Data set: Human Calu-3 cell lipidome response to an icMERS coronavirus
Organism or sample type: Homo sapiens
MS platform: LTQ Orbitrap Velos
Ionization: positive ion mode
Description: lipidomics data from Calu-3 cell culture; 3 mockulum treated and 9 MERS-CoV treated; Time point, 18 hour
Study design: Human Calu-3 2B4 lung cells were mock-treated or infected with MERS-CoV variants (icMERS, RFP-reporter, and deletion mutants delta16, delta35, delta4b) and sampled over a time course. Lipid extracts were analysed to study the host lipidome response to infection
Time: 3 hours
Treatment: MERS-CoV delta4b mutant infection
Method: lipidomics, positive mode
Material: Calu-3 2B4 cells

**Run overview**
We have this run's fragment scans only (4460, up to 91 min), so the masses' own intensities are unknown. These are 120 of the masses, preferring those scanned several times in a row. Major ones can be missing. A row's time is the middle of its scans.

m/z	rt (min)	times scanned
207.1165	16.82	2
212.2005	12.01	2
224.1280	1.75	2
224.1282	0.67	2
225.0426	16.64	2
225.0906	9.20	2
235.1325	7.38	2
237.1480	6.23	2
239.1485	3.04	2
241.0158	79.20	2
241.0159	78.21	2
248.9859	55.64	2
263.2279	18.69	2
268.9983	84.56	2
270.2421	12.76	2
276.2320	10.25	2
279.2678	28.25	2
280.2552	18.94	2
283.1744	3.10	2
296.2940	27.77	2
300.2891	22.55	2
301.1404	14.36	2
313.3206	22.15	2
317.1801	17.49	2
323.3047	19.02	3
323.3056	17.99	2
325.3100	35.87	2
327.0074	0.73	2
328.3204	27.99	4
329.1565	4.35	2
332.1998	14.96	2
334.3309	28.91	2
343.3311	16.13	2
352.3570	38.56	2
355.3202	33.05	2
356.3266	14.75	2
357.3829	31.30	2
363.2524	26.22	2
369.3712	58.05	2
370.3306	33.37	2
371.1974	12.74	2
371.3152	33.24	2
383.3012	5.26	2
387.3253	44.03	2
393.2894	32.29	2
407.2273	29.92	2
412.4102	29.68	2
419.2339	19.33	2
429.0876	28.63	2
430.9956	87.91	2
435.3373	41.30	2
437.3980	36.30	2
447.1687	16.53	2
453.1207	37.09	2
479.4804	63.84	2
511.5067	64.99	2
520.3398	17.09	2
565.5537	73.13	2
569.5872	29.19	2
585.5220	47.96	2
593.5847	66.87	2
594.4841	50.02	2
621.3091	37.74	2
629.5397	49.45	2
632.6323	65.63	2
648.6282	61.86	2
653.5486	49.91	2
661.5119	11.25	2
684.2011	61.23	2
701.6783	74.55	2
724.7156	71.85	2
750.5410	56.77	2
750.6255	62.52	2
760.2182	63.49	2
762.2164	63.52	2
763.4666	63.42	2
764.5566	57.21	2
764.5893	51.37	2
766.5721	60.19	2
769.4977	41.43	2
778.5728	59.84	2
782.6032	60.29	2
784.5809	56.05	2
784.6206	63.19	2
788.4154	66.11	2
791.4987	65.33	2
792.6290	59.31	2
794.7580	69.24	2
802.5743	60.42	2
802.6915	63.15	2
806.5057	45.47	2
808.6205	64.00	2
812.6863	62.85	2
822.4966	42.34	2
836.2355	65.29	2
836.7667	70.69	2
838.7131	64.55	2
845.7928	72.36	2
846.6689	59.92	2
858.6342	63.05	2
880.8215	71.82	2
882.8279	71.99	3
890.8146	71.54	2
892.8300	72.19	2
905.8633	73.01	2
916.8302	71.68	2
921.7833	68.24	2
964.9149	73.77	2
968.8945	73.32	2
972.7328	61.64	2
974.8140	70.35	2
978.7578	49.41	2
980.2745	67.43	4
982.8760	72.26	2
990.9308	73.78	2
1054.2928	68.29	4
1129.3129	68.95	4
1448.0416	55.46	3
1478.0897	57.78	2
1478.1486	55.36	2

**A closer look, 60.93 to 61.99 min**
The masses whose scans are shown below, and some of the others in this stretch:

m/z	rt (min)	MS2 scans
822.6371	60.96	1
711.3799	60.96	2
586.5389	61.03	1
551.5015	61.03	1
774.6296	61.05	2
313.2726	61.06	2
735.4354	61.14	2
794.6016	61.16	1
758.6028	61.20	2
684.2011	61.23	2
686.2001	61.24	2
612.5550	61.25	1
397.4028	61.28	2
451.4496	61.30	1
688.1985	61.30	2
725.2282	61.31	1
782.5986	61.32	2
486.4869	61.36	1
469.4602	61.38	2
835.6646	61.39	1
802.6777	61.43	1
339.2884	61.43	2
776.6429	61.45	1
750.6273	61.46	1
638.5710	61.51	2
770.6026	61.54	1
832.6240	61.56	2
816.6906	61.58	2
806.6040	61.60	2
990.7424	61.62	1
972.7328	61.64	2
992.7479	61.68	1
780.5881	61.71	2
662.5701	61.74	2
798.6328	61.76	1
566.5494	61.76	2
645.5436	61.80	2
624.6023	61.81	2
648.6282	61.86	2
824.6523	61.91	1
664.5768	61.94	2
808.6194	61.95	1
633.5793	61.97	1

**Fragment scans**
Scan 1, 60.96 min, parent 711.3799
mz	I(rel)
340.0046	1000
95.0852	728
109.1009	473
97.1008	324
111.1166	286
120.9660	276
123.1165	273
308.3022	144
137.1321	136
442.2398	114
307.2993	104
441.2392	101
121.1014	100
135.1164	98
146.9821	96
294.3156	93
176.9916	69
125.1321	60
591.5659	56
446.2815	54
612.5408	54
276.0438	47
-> Low-mass fragments fit 137.1321 C10H17+, 135.1164 C10H15+, 125.1321 C9H17+, 123.1165 C9H15+, 121.1014 C9H13+, 111.1166 C8H15+, 109.1009 C8H13+, 97.1008 C7H13+, 95.0852 C7H11+. No formula scored well. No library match.

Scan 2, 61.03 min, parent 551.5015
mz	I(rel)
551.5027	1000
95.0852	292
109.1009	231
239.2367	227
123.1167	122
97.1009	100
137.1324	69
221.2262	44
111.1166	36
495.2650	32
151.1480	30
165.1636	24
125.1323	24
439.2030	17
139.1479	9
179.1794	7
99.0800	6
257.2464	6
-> Ion formula C35H67O4+; adduct and structure open. Class: Glycerolipids.
Peak assignments: 95.0852 = C7H11+; 97.1009 = C7H13+; 109.1009 = C8H13+; 111.1166 = C8H15+; 123.1167 = C9H15+; 125.1323 = C9H17+; 137.1324 = C10H17+; 151.1480 = C11H19+; 165.1636 = C12H21+; 221.2262 = C16H29+; 239.2367 = C16H31O+; 551.5027 = C35H67O4+ (precursor)

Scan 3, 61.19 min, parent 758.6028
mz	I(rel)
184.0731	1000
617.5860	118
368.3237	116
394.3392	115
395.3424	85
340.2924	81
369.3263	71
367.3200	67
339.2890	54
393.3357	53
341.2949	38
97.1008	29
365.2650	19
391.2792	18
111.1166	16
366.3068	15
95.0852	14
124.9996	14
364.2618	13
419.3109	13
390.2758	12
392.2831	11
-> Tentative composition C43H85NO7P+.
Peak assignments: 184.0731 = C5H15NO4P+; 339.2890 = C21H39O3+; 367.3200 = C23H43O3+; 393.3357 = C25H45O3+; 617.5860 = C41H77O3+

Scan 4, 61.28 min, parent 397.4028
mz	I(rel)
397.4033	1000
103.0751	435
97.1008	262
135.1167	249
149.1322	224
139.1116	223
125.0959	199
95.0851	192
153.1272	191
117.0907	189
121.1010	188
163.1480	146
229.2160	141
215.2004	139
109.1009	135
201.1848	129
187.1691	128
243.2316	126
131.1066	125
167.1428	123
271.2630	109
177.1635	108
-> Ion C26H53O2+, likely [M+H]+ of C26H52O2; structure open. Class: Fatty Acyls.
Peak assignments: 95.0851 = C7H11+; 97.1008 = C7H13+; 103.0751 = C5H11O2+; 109.1009 = C8H13+; 117.0907 = C6H13O2+; 121.1010 = C9H13+; 125.0959 = C8H13O+; 131.1066 = C7H15O2+; 135.1167 = C10H15+; 139.1116 = C9H15O+; 149.1322 = C11H17+; 153.1272 = C10H17O+; 163.1480 = C12H19+; 167.1428 = C11H19O+; 177.1635 = C13H21+; 187.1691 = C11H23O2+; 201.1848 = C12H25O2+; 215.2004 = C13H27O2+; 229.2160 = C14H29O2+; 243.2316 = C15H31O2+; 271.2630 = C17H35O2+; 397.4033 = C26H53O2+ (precursor)
Chance of each structure for C26H52O2 [M+H]+: Methyl pentacosanoate, CCCCCCCCCCCCCCCCCCCCCCCCC(=O)OC (0.11); Ethyl tetracosanoate, CCCCCCCCCCCCCCCCCCCCCCCC(=O)OCC (0.04); octyl octadecanoate, CCCCCCCCCCCCCCCCCC(=O)OCCCCCCCC (0.03); other (0.82)

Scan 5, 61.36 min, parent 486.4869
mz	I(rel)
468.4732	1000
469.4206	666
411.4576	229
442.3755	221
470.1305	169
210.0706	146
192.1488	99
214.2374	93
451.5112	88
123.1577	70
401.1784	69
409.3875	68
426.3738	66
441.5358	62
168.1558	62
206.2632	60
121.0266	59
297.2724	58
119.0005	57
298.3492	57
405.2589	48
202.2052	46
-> Tentative composition C30H64NO3+.

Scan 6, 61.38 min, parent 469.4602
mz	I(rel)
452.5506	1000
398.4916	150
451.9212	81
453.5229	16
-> Tentative composition C30H61O3+. This scan alone may not settle the call. Some main peaks are unassigned, so the spectrum may be mixed.

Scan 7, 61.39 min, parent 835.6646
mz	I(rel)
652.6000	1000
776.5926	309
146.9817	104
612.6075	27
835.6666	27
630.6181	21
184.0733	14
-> Lipid SM 42:2;O2 (C47H93N2O6P, [M+Na]+); chains and positions are not fixed.
Peak assignments: 146.9817 = C2H5NaO4P+; 776.5926 = C44H84NNaO6P+ loss of C3H9N; 835.6666 = C47H93N2NaO6P+ (precursor)

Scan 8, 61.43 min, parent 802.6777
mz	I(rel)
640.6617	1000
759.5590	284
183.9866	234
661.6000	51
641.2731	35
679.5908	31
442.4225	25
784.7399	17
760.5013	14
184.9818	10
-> Tentatively the lipid HexCer 40:0;O3 (C46H91NO9, [M+H]+). This scan alone may not settle the call.
Peak assignments: 640.6617 = C41H86NO3+; 661.6000 = C39H81O7+

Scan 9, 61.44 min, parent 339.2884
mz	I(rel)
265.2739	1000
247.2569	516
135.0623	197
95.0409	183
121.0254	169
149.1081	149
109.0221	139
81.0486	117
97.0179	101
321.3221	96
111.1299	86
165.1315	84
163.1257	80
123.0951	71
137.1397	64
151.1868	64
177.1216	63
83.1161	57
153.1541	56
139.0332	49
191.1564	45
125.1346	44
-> Ion formula C21H39O3+; adduct and structure open. This scan alone may not settle the call.

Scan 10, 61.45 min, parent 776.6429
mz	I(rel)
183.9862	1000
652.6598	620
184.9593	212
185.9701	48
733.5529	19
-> Tentative composition C44H89NO7P+. What was isolated is the M+2 isotope of that ion.

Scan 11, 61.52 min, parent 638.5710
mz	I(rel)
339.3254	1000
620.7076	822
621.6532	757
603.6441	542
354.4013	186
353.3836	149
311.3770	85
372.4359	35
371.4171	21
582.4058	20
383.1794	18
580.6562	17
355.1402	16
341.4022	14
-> Ion formula C39H76NO5+; adduct and structure open. This scan alone may not settle the call. Some main peaks are unassigned, so the spectrum may be mixed.

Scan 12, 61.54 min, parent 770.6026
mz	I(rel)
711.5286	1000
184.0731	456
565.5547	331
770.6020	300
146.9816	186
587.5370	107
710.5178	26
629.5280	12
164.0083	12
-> Tentative composition C42H86NNaO7P+.
Peak assignments: 146.9816 = C2H5NaO4P+; 565.5547 = C37H73O3+; 711.5286 = C39H77NaO7P+ loss of C3H9N; 770.6020 = C42H86NNaO7P+ (precursor)

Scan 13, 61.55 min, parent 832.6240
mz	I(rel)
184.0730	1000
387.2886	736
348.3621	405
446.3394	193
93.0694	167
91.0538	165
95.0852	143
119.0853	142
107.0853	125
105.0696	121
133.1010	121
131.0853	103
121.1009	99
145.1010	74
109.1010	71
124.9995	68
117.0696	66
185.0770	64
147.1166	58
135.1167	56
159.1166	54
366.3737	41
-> Tentative composition C49H87NO7P+. This scan alone may not settle the call.
Peak assignments: 91.0538 = C7H7+; 93.0694 = C7H9+; 95.0852 = C7H11+; 105.0696 = C8H9+; 107.0853 = C8H11+; 109.1010 = C8H13+; 117.0696 = C9H9+; 119.0853 = C9H11+; 121.1009 = C9H13+; 124.9995 = C2H6O4P+; 131.0853 = C10H11+; 133.1010 = C10H13+; 135.1167 = C10H15+; 145.1010 = C11H13+; 147.1166 = C11H15+; 159.1166 = C12H15+; 184.0730 = C5H15NO4P+; 348.3621 = C24H46N+; 366.3737 = C24H48NO+; 387.2886 = C25H39O3+

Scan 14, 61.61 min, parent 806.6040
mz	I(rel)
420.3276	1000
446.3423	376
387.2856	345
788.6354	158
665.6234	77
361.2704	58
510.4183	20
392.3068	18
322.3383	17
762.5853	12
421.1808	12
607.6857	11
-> Ion formula C47H85NO7P+; adduct and structure open. This scan alone may not settle the call.

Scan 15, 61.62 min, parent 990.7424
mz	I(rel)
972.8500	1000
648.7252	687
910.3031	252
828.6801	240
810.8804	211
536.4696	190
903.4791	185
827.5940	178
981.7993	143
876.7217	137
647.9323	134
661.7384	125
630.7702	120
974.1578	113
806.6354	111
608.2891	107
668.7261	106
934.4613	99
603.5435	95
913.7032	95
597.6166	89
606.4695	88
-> Tentative composition C54H104NO14+. Another ion of the same compound would help confirm this.

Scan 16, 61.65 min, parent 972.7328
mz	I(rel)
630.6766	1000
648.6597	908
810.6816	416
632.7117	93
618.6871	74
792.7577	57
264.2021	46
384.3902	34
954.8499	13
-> Ion formula C54H102NO13+; adduct and structure open. This scan alone may not settle the call.

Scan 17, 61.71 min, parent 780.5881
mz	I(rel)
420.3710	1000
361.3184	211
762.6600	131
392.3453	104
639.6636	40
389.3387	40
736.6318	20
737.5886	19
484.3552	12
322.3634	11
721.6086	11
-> Ion formula C45H83NO7P+; adduct and structure open. Class: Glycerophospholipids. This scan alone may not settle the call.

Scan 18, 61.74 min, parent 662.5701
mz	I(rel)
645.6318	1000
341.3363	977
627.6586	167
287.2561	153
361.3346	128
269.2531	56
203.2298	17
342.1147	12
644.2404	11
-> Tentative composition C41H76NO5+. This scan alone may not settle the call. Some main peaks are unassigned, so the spectrum may be mixed.

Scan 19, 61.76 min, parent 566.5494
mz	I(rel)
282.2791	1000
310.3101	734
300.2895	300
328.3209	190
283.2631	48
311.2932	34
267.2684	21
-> Ion C36H72NO3+, likely [M+H]+ of C36H71NO3; structure open.
Peak assignments: 282.2791 = C18H36NO+; 283.2631 = C18H35O2+; 300.2895 = C18H38NO2+; 310.3101 = C20H40NO+; 328.3209 = C20H42NO2+
Chance of each structure for C36H71NO3 [M+H]+: N-hexadecanoyl-N-(2-hydroxyethyl)octadecanamide, CCCCCCCCCCCCCCCCCC(=O)N(CCO)C(=O)CCCCCCCCCCCCCCC (0.06); CCCCCCCCCCCCCCCCCC(=O)NCCOC(=O)CCCCCCCCCCCCCCC (in silico) (0.03); CCCCCCCCCCCCCCCCCC(=O)OCCNC(=O)CCCCCCCCCCCCCCC (in silico) (0.03); other (0.88)

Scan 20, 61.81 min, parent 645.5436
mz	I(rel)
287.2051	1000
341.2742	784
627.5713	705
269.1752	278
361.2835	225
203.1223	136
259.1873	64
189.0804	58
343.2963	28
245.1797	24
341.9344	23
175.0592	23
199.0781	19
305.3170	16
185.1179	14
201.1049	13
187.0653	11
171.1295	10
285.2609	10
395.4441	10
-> Tentative composition C41H73O5+. This scan alone may not settle the call. Some main peaks are unassigned, so the spectrum may be mixed.

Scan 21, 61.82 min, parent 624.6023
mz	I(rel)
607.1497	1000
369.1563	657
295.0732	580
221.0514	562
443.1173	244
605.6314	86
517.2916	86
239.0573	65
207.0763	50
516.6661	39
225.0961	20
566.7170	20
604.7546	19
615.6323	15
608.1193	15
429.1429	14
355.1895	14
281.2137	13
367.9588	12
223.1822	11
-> Reads as siloxane background ion. This scan alone may not settle the call.

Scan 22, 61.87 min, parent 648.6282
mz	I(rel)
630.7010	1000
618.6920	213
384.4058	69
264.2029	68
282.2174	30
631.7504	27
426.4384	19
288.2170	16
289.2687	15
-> Ion formula C42H82NO3+; adduct and structure open. This scan alone may not settle the call. Some main peaks are unassigned, so the spectrum may be mixed.

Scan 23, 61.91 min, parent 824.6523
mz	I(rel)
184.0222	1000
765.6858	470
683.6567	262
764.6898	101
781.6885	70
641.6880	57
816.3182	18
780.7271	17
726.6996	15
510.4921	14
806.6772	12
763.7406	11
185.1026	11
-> Tentative composition C48H91NO7P+. This scan alone may not settle the call.

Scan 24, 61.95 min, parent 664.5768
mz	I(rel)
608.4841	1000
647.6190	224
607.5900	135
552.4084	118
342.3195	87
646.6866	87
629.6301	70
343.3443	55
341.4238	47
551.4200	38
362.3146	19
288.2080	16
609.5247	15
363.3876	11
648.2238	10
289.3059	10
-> Tentative composition C41H76NO5+. What was isolated is the M+2 isotope of that ion.

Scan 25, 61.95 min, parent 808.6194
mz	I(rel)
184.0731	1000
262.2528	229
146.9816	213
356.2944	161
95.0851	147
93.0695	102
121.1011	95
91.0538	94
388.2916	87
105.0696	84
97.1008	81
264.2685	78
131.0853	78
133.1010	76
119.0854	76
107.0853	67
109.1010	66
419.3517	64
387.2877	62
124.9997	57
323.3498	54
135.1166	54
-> Tentative composition C47H87NO7P+.
Peak assignments: 91.0538 = C7H7+; 93.0695 = C7H9+; 95.0851 = C7H11+; 97.1008 = C7H13+; 105.0696 = C8H9+; 107.0853 = C8H11+; 109.1010 = C8H13+; 119.0854 = C9H11+; 121.1011 = C9H13+; 124.9997 = C2H6O4P+; 131.0853 = C10H11+; 133.1010 = C10H13+; 135.1166 = C10H15+; 184.0731 = C5H15NO4P+; 262.2528 = C18H32N+; 264.2685 = C18H34N+; 356.2944 = C24H38NO+; 387.2877 = C25H39O3+; 419.3517 = C27H47O3+

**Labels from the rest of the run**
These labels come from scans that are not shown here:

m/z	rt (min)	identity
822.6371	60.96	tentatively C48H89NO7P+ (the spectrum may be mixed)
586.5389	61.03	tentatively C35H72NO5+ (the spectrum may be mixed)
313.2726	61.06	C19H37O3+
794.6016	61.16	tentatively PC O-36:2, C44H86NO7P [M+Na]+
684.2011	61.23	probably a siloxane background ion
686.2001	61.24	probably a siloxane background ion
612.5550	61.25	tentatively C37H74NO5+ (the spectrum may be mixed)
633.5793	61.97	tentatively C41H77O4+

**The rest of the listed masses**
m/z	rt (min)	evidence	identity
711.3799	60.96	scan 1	unlabelled
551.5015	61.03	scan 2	C35H67O4+
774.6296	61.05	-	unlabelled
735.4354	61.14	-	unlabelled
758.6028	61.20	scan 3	tentatively C43H85NO7P+
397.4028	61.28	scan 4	probably C26H52O2 [M+H]+
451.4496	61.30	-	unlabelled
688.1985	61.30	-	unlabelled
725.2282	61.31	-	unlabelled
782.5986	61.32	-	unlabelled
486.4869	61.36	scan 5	tentatively C30H64NO3+
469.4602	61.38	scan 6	tentatively C30H61O3+ (the spectrum may be mixed)
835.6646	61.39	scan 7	SM 42:2;O2, C47H93N2O6P [M+Na]+
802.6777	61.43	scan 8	tentatively HexCer 40:0;O3, C46H91NO9 [M+H]+
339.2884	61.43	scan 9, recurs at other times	probably C21H39O3+ (perhaps background, or a peak's tail)
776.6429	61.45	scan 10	perhaps an isotope peak of C44H89NO7P+
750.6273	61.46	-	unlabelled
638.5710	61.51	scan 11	probably C39H76NO5+ (the spectrum may be mixed)
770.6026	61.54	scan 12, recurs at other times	tentatively C42H86NNaO7P+ (perhaps background, or a peak's tail)
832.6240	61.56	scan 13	tentatively C49H87NO7P+
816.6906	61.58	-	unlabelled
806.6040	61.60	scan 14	probably C47H85NO7P+
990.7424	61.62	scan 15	tentatively C54H104NO14+
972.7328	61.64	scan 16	probably C54H102NO13+
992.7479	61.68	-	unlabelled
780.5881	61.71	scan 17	probably C45H83NO7P+
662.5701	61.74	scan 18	tentatively C41H76NO5+ (the spectrum may be mixed)
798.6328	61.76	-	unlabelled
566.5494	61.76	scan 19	probably C36H71NO3 [M+H]+
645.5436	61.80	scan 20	tentatively C41H73O5+ (the spectrum may be mixed)
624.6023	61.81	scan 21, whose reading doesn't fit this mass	unlabelled
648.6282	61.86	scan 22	probably C42H82NO3+ (the spectrum may be mixed)
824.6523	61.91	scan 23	tentatively C48H91NO7P+
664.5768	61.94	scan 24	perhaps an isotope peak of C41H76NO5+
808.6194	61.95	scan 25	tentatively C47H87NO7P+